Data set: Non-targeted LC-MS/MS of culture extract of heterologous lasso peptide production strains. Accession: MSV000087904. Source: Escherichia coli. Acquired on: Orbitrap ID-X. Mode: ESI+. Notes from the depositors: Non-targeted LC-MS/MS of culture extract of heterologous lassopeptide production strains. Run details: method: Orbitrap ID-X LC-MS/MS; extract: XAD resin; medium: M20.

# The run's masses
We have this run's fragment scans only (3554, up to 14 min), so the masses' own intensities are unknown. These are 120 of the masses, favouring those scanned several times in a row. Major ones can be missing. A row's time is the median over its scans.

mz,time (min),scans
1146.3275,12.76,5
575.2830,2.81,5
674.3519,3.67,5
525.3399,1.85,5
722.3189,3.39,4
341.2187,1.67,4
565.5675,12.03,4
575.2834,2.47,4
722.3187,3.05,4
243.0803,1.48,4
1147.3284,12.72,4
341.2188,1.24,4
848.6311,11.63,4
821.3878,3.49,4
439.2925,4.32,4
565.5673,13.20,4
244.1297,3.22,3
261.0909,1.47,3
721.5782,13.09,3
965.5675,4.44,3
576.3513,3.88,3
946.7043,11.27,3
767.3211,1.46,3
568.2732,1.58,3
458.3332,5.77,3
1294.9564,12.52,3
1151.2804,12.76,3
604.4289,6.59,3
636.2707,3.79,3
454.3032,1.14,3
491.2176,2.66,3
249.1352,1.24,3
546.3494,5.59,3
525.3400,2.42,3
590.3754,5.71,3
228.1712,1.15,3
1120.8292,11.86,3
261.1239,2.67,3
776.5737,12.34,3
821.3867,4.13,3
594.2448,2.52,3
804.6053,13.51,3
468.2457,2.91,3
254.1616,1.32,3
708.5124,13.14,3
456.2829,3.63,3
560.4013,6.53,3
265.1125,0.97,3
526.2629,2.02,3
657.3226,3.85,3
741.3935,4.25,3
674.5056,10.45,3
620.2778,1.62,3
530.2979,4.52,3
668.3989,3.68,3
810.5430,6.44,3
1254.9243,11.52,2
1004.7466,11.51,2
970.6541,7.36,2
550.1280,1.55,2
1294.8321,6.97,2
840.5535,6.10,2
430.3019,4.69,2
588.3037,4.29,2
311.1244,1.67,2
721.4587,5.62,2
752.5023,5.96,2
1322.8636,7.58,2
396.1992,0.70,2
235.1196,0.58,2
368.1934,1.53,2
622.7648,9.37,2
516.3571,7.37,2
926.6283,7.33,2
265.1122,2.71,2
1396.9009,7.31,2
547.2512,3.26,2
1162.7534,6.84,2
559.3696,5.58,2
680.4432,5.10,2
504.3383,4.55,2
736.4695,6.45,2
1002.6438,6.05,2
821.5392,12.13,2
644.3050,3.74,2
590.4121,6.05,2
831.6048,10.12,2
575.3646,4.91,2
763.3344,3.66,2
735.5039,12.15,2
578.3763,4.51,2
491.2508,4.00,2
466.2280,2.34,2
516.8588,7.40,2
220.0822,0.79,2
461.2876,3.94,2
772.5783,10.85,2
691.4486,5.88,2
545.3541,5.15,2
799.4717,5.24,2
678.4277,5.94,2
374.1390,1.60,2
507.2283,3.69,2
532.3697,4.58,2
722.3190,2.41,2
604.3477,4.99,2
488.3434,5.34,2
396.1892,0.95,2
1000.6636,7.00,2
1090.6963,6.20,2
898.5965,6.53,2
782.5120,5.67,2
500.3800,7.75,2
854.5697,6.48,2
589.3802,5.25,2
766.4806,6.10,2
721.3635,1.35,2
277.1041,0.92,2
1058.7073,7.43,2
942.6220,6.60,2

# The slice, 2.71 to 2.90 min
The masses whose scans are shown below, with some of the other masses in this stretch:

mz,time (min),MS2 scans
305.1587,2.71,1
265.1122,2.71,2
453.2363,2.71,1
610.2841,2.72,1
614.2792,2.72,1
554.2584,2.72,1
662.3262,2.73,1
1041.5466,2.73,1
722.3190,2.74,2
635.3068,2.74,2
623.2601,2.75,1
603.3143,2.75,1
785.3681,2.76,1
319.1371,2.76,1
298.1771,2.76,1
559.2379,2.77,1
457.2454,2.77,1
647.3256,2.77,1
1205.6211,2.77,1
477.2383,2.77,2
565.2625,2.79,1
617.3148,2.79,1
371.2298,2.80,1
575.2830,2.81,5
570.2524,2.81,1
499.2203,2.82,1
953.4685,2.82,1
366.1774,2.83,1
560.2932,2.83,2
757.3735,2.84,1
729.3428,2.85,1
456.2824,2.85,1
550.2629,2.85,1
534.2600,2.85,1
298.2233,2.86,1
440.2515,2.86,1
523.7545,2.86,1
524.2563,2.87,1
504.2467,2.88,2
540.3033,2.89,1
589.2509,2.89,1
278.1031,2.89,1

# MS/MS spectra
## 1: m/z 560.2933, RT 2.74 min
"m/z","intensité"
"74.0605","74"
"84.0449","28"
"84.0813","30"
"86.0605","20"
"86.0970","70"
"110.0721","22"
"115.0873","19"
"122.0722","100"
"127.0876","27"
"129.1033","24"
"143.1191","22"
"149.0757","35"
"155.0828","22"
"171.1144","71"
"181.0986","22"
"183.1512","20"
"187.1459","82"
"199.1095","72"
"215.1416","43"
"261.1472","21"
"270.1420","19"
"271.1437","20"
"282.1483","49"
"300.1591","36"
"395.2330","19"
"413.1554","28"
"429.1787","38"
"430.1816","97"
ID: Ion C24H42N5O10+, likely [M+H]+ of C24H41N5O10; structure open. Likely class: Polypeptides. A better scan would help confirm this.
Possible structures for C24H41N5O10 [M+H]+ (probability): CCC(C)C(NC(=O)C(CCC(=O)O)NC(=O)C(N)C(C)O)C(=O)N1CCCC1C(=O)NC(C(=O)O)C(C)O (in silico) 0.10; CC(C)CC(NC(=O)C(CCC(=O)O)NC(=O)C(N)C(C)O)C(=O)N1CCCC1C(=O)NC(C(=O)O)C(C)O (in silico) 0.06; other 0.84

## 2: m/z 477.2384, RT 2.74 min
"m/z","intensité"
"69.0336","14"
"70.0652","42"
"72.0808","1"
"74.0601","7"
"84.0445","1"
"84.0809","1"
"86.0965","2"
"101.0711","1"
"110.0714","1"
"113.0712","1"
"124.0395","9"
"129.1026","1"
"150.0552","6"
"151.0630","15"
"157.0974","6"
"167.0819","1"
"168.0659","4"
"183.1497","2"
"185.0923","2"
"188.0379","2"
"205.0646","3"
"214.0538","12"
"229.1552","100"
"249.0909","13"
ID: Peaks explained: 229.1552 C11H21N2O3+, 214.0538 C9H12NO3S+, 70.0652 C4H8N+, 69.0336 C4H5O+. The ion is C20H37N4O7S+. Likely class: Polypeptides.

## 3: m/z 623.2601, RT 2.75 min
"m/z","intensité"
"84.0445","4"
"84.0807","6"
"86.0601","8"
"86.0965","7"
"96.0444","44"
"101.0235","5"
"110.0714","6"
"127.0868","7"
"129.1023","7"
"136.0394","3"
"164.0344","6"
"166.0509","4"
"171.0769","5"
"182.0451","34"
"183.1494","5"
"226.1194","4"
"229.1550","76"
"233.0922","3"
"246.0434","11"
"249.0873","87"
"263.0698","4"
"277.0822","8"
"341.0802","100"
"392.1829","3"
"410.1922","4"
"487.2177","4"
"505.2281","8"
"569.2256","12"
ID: Small ions: 129.1023 C6H13N2O+, 127.0868 C6H11N2O+, 96.0444 C5H6NO+, 86.0965 C5H12N+, 86.0601 C4H8NO+. Formula: undetermined. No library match.

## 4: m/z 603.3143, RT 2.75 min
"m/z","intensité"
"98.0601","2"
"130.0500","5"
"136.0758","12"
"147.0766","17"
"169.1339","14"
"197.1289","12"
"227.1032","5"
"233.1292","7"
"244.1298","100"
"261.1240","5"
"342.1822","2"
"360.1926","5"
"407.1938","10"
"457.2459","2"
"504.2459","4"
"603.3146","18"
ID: Peaks explained: 244.1298 C10H18N3O4+, 169.1339 C9H17N2O+, 147.0766 C5H11N2O3+, 136.0758 C8H10NO+. Likely CC(C)C(N)C(=O)N1CCCC1C(=O)NC(Cc1ccc(O)cc1)C(=O)N1CCCC1C(=O)NC(CCC(N)=O)C(=O)O or a close isomer (C29H42N6O8, [M+H]+). Likely class: Polypeptides.

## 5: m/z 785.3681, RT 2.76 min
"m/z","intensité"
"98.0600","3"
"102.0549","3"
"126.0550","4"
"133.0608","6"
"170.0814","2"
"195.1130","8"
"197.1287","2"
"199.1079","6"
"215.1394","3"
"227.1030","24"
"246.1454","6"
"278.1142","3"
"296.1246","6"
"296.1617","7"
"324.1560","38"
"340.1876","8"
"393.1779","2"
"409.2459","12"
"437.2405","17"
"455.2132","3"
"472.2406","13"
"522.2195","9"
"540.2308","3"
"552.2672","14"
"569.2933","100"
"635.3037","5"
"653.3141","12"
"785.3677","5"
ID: Peaks explained: 653.3141 C29H45N6O11+, 227.1030 C10H15N2O4+, 199.1079 C9H15N2O3+, 195.1130 C10H15N2O2+. Ion C33H53N8O14+, likely [M+H]+ of C33H52N8O14; structure open.

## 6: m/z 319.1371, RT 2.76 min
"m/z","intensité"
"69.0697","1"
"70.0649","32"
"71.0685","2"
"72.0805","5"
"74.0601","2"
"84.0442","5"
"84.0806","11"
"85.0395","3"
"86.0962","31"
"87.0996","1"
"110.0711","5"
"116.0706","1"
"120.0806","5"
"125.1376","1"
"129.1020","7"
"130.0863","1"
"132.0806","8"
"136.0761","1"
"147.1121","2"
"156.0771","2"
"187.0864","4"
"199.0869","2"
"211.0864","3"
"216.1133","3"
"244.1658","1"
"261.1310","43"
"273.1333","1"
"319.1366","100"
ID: Small ions: 132.0806 C9H10N+, 129.1020 C6H13N2O+, 86.0962 C5H12N+, 84.0806 C5H10N+, 70.0649 C4H8N+. Possible markers: 86.0962 (leucine or isoleucine immonium), 84.0806 (lysine or pipecolate immonium), 70.0649 (proline immonium). Tentative formulas, best first: C10H19N6O6+, score 0.15. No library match.

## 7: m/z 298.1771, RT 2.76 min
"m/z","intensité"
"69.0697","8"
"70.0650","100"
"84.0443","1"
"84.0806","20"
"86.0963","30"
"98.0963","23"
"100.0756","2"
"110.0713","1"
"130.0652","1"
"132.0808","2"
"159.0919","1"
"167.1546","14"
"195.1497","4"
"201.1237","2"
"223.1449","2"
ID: Fragments: 98.0963 C6H12N+, 86.0963 C5H12N+, 70.0650 C4H8N+. Ion C14H24N3O4+, likely [M+H]+ of C14H23N3O4; structure open.

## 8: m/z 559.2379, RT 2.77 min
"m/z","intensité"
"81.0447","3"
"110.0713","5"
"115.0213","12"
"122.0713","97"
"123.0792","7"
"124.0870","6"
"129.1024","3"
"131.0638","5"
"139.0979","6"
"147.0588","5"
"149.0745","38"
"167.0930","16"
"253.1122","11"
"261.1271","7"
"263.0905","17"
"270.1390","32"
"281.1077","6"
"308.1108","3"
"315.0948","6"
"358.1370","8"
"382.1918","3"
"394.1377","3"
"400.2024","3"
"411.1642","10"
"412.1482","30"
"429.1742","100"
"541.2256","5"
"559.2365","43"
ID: Fragment formulas: 429.1742 C17H29N6O3S2+, 270.1390 C11H20N5OS+, 149.0745 C5H13N2OS+, 122.0713 C6H8N3+. Ion C23H39N6O6S2+, likely [M+H]+ of C23H38N6O6S2; structure open.
Possible structures for C23H38N6O6S2 [M+H]+ (probability): CC(=C(CCO)SSCCNC(=O)CCNC(=O)C(O)C(C)(C)CO)N(C=O)Cc1cnc(C)nc1N (in silico) 0.10; other 0.90

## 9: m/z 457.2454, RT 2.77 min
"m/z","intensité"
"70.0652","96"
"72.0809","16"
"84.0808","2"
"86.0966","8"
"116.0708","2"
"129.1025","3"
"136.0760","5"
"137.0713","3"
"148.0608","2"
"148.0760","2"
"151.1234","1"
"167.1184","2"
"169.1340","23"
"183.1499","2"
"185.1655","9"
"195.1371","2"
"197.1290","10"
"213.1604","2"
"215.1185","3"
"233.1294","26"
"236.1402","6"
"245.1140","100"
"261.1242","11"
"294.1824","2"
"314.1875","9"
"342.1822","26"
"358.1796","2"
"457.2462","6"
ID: Assigned product ions: 342.1822 C19H24N3O3+, 245.1140 C10H17N2O5+, 70.0652 C4H8N+. Ion C24H33N4O5+, likely [M+H]+ of C24H32N4O5; structure open.
Possible structures for C24H32N4O5 [M+H]+ (probability): Mabetailiamide, CC(C)C1NC(=O)C2CCCN2C(=O)C(Cc2ccc(O)cc2)NC(=O)C2CCCN2C1=O 0.20; other 0.80

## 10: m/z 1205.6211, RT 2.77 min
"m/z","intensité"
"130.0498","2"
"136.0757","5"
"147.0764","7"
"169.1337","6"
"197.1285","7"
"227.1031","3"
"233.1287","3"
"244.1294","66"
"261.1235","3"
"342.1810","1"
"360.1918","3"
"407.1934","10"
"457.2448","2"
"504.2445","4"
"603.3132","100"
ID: Appears at about the same time as scan 4, and together they fit one molecule, C29H42N6O8, as [M+H]+ there and [2M+H]+ here. That would make the ion C58H85N12O16+.

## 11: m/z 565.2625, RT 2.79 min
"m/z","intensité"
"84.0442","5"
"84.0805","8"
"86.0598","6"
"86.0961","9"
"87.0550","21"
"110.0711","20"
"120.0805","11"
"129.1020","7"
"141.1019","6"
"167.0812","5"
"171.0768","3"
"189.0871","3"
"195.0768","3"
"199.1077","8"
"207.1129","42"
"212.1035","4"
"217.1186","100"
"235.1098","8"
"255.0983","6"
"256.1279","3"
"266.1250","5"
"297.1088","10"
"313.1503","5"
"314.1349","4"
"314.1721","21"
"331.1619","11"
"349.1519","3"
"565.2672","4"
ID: Ion C25H37N6O9+, likely [M+H]+ of C25H36N6O9; structure open. A better scan would help confirm this.

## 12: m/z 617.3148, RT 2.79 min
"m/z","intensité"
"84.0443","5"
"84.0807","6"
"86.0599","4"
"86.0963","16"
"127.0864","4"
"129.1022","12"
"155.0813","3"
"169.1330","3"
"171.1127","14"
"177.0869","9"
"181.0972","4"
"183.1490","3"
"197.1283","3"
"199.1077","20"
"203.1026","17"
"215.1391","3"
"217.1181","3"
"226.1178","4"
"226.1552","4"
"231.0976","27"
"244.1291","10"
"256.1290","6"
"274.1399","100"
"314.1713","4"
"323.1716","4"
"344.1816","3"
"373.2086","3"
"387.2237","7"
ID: Best ion formula, uncertain: C26H45N6O11+. This spectrum alone may not be enough to confirm it.

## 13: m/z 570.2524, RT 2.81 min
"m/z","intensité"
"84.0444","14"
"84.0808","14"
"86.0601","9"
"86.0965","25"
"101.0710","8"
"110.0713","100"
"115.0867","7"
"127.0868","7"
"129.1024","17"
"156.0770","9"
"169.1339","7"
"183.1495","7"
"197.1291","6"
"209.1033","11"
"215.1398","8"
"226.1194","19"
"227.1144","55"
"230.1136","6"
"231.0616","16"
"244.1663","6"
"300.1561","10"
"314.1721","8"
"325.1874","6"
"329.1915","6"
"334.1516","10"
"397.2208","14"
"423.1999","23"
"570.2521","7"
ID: Small ions: 129.1024 C6H13N2O+, 110.0713 C5H8N3+, 86.0965 C5H12N+, 84.0808 C5H10N+, 84.0444 C4H6NO+. Possible markers: 110.0713 (histidine immonium), 86.0965 (leucine or isoleucine immonium). Formula: undetermined. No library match.

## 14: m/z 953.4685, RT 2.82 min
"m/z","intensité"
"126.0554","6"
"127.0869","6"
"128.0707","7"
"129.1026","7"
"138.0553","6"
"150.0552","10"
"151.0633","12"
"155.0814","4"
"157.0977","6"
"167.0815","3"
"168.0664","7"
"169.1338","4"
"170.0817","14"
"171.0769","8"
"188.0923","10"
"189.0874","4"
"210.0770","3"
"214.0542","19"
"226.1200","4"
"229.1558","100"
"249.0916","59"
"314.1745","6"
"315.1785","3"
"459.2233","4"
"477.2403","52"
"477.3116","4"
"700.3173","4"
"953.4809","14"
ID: Ion C40H73N8O14S2+, likely [2M+H]+ of C20H36N4O7S; structure open. Another ion of the same compound would help confirm this.

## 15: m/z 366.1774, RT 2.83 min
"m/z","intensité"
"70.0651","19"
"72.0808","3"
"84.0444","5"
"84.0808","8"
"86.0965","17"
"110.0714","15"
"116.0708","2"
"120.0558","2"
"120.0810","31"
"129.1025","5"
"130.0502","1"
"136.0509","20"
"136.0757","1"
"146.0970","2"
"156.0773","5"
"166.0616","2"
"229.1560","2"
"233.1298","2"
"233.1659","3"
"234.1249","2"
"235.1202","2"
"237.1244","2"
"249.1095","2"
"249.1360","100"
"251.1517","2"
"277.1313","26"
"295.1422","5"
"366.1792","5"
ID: Small ions: 120.0810 C8H10N+, 110.0714 C5H8N3+, 86.0965 C5H12N+, 84.0808 C5H10N+, 70.0651 C4H8N+. Possible markers: 120.0810 (phenylalanine immonium), 110.0714 (histidine immonium), 86.0965 (leucine or isoleucine immonium). Tentative formulas, best first: C16H24N5O5+, score 0.10. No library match.

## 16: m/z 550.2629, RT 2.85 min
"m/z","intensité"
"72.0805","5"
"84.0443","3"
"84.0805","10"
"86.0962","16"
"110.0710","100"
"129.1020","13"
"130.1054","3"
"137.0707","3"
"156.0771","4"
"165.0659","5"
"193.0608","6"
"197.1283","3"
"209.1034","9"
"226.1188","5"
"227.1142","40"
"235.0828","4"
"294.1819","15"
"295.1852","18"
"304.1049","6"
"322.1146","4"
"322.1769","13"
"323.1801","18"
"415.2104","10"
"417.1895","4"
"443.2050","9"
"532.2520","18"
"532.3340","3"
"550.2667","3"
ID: Neutral losses: H2O to 532.2520. Assigned product ions: 532.2520 C24H34N7O7+, 294.1819 C15H24N3O3+, 227.1142 C9H15N4O3+, 129.1020 C6H13N2O+, 110.0710 C5H8N3+, 86.0962 C5H12N+. Best ion formula, uncertain: C24H36N7O8+.

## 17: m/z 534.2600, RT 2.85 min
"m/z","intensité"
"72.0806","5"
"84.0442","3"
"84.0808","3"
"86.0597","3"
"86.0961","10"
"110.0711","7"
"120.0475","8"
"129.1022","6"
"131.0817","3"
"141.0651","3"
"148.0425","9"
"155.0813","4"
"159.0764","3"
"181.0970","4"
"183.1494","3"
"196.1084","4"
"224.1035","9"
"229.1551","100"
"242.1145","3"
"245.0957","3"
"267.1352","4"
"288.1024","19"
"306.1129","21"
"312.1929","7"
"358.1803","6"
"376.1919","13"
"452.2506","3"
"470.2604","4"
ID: Assigned product ions: 306.1129 C11H20N3O5S+, 229.1551 C11H21N2O3+, 86.0961 C5H12N+. Ion C22H40N5O8S+, likely [M+H]+ of C22H39N5O8S; structure open. Likely class: Polypeptides.

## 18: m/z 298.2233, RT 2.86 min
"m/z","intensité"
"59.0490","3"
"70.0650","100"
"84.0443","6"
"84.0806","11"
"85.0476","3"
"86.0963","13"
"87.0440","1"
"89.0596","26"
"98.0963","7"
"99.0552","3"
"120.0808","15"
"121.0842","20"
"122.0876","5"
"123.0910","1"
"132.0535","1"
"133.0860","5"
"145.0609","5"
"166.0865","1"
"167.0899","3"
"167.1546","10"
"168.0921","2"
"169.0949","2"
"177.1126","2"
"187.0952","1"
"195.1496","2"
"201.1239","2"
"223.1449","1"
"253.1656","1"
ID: Small ions: 167.1546 C10H19N2+, 89.0596 C4H9O2+, 86.0963 C5H12N+, 84.0806 C5H10N+, 70.0650 C4H8N+. Possible markers: 89.0596 (polyethylene glycol unit), 70.0650 (proline immonium). Formula: undetermined. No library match.

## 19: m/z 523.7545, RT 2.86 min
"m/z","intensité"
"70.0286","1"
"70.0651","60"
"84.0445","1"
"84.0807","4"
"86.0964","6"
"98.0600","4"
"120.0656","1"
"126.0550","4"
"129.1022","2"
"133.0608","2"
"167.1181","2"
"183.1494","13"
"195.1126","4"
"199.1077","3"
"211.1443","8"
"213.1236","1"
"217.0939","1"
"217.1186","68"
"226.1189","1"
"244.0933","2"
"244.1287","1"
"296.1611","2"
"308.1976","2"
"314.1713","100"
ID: Small ions: 86.0964 C5H12N+, 70.0651 C4H8N+. Possible markers: 70.0651 (proline immonium). Formula: undetermined. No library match.

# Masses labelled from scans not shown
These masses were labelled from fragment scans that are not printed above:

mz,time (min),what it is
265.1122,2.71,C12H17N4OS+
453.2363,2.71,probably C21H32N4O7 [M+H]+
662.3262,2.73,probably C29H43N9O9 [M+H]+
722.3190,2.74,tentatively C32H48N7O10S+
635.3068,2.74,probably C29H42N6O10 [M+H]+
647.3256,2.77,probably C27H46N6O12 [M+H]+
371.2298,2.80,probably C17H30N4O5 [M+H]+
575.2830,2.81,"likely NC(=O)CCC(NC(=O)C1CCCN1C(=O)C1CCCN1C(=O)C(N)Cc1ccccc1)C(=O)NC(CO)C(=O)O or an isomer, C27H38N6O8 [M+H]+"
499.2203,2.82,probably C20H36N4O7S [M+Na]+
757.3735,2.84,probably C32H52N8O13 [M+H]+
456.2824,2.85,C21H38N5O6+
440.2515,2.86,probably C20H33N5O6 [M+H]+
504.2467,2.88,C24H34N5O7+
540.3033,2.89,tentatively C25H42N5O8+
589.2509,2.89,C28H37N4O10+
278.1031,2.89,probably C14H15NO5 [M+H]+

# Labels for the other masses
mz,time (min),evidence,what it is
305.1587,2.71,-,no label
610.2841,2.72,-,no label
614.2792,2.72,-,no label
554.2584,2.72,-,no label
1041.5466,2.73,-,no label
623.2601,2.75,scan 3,no label
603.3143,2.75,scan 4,"likely CC(C)C(N)C(=O)N1CCCC1C(=O)NC(Cc1ccc(O)cc1)C(=O)N1CCCC1C(=O)NC(CCC(N)=O)C(=O)O or an isomer, C29H42N6O8 [M+H]+"
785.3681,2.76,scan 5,probably C33H52N8O14 [M+H]+
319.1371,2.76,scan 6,no label
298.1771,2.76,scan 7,probably C14H23N3O4 [M+H]+
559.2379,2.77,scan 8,probably C23H38N6O6S2 [M+H]+
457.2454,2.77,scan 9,probably C24H32N4O5 [M+H]+
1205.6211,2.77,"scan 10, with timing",probably [2M+H]+ of the molecule that gives 603.3143 (C29H42N6O8)
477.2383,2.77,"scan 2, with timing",probably [M+H]+ of the molecule that gives 499.2203 (C20H36N4O7S)
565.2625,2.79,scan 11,probably C25H36N6O9 [M+H]+
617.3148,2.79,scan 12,tentatively C26H45N6O11+
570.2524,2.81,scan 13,no label
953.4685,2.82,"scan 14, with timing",probably [2M+H]+ of the molecule that gives 499.2203 (C20H36N4O7S)
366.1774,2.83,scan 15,no label
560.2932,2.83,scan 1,probably C24H41N5O10 [M+H]+
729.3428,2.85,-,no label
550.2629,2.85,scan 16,tentatively C24H36N7O8+
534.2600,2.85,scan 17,probably C22H39N5O8S [M+H]+
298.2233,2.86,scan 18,no label
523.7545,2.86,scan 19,no label
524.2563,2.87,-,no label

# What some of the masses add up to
- At 2.75 min, 2 masses probably come from one molecule, likely CC(C)C(N)C(=O)N1CCCC1C(=O)NC(Cc1ccc(O)cc1)C(=O)N1CCCC1C(=O)NC(CCC(N)=O)C(=O)O or an isomer (C29H42N6O8): 603.3143 [M+H]+ and 1205.6211 [2M+H]+.
- At 2.82 min, 3 masses probably come from one molecule, C20H36N4O7S: 499.2203 [M+Na]+, 477.2383 [M+H]+ and 953.4685 [2M+H]+.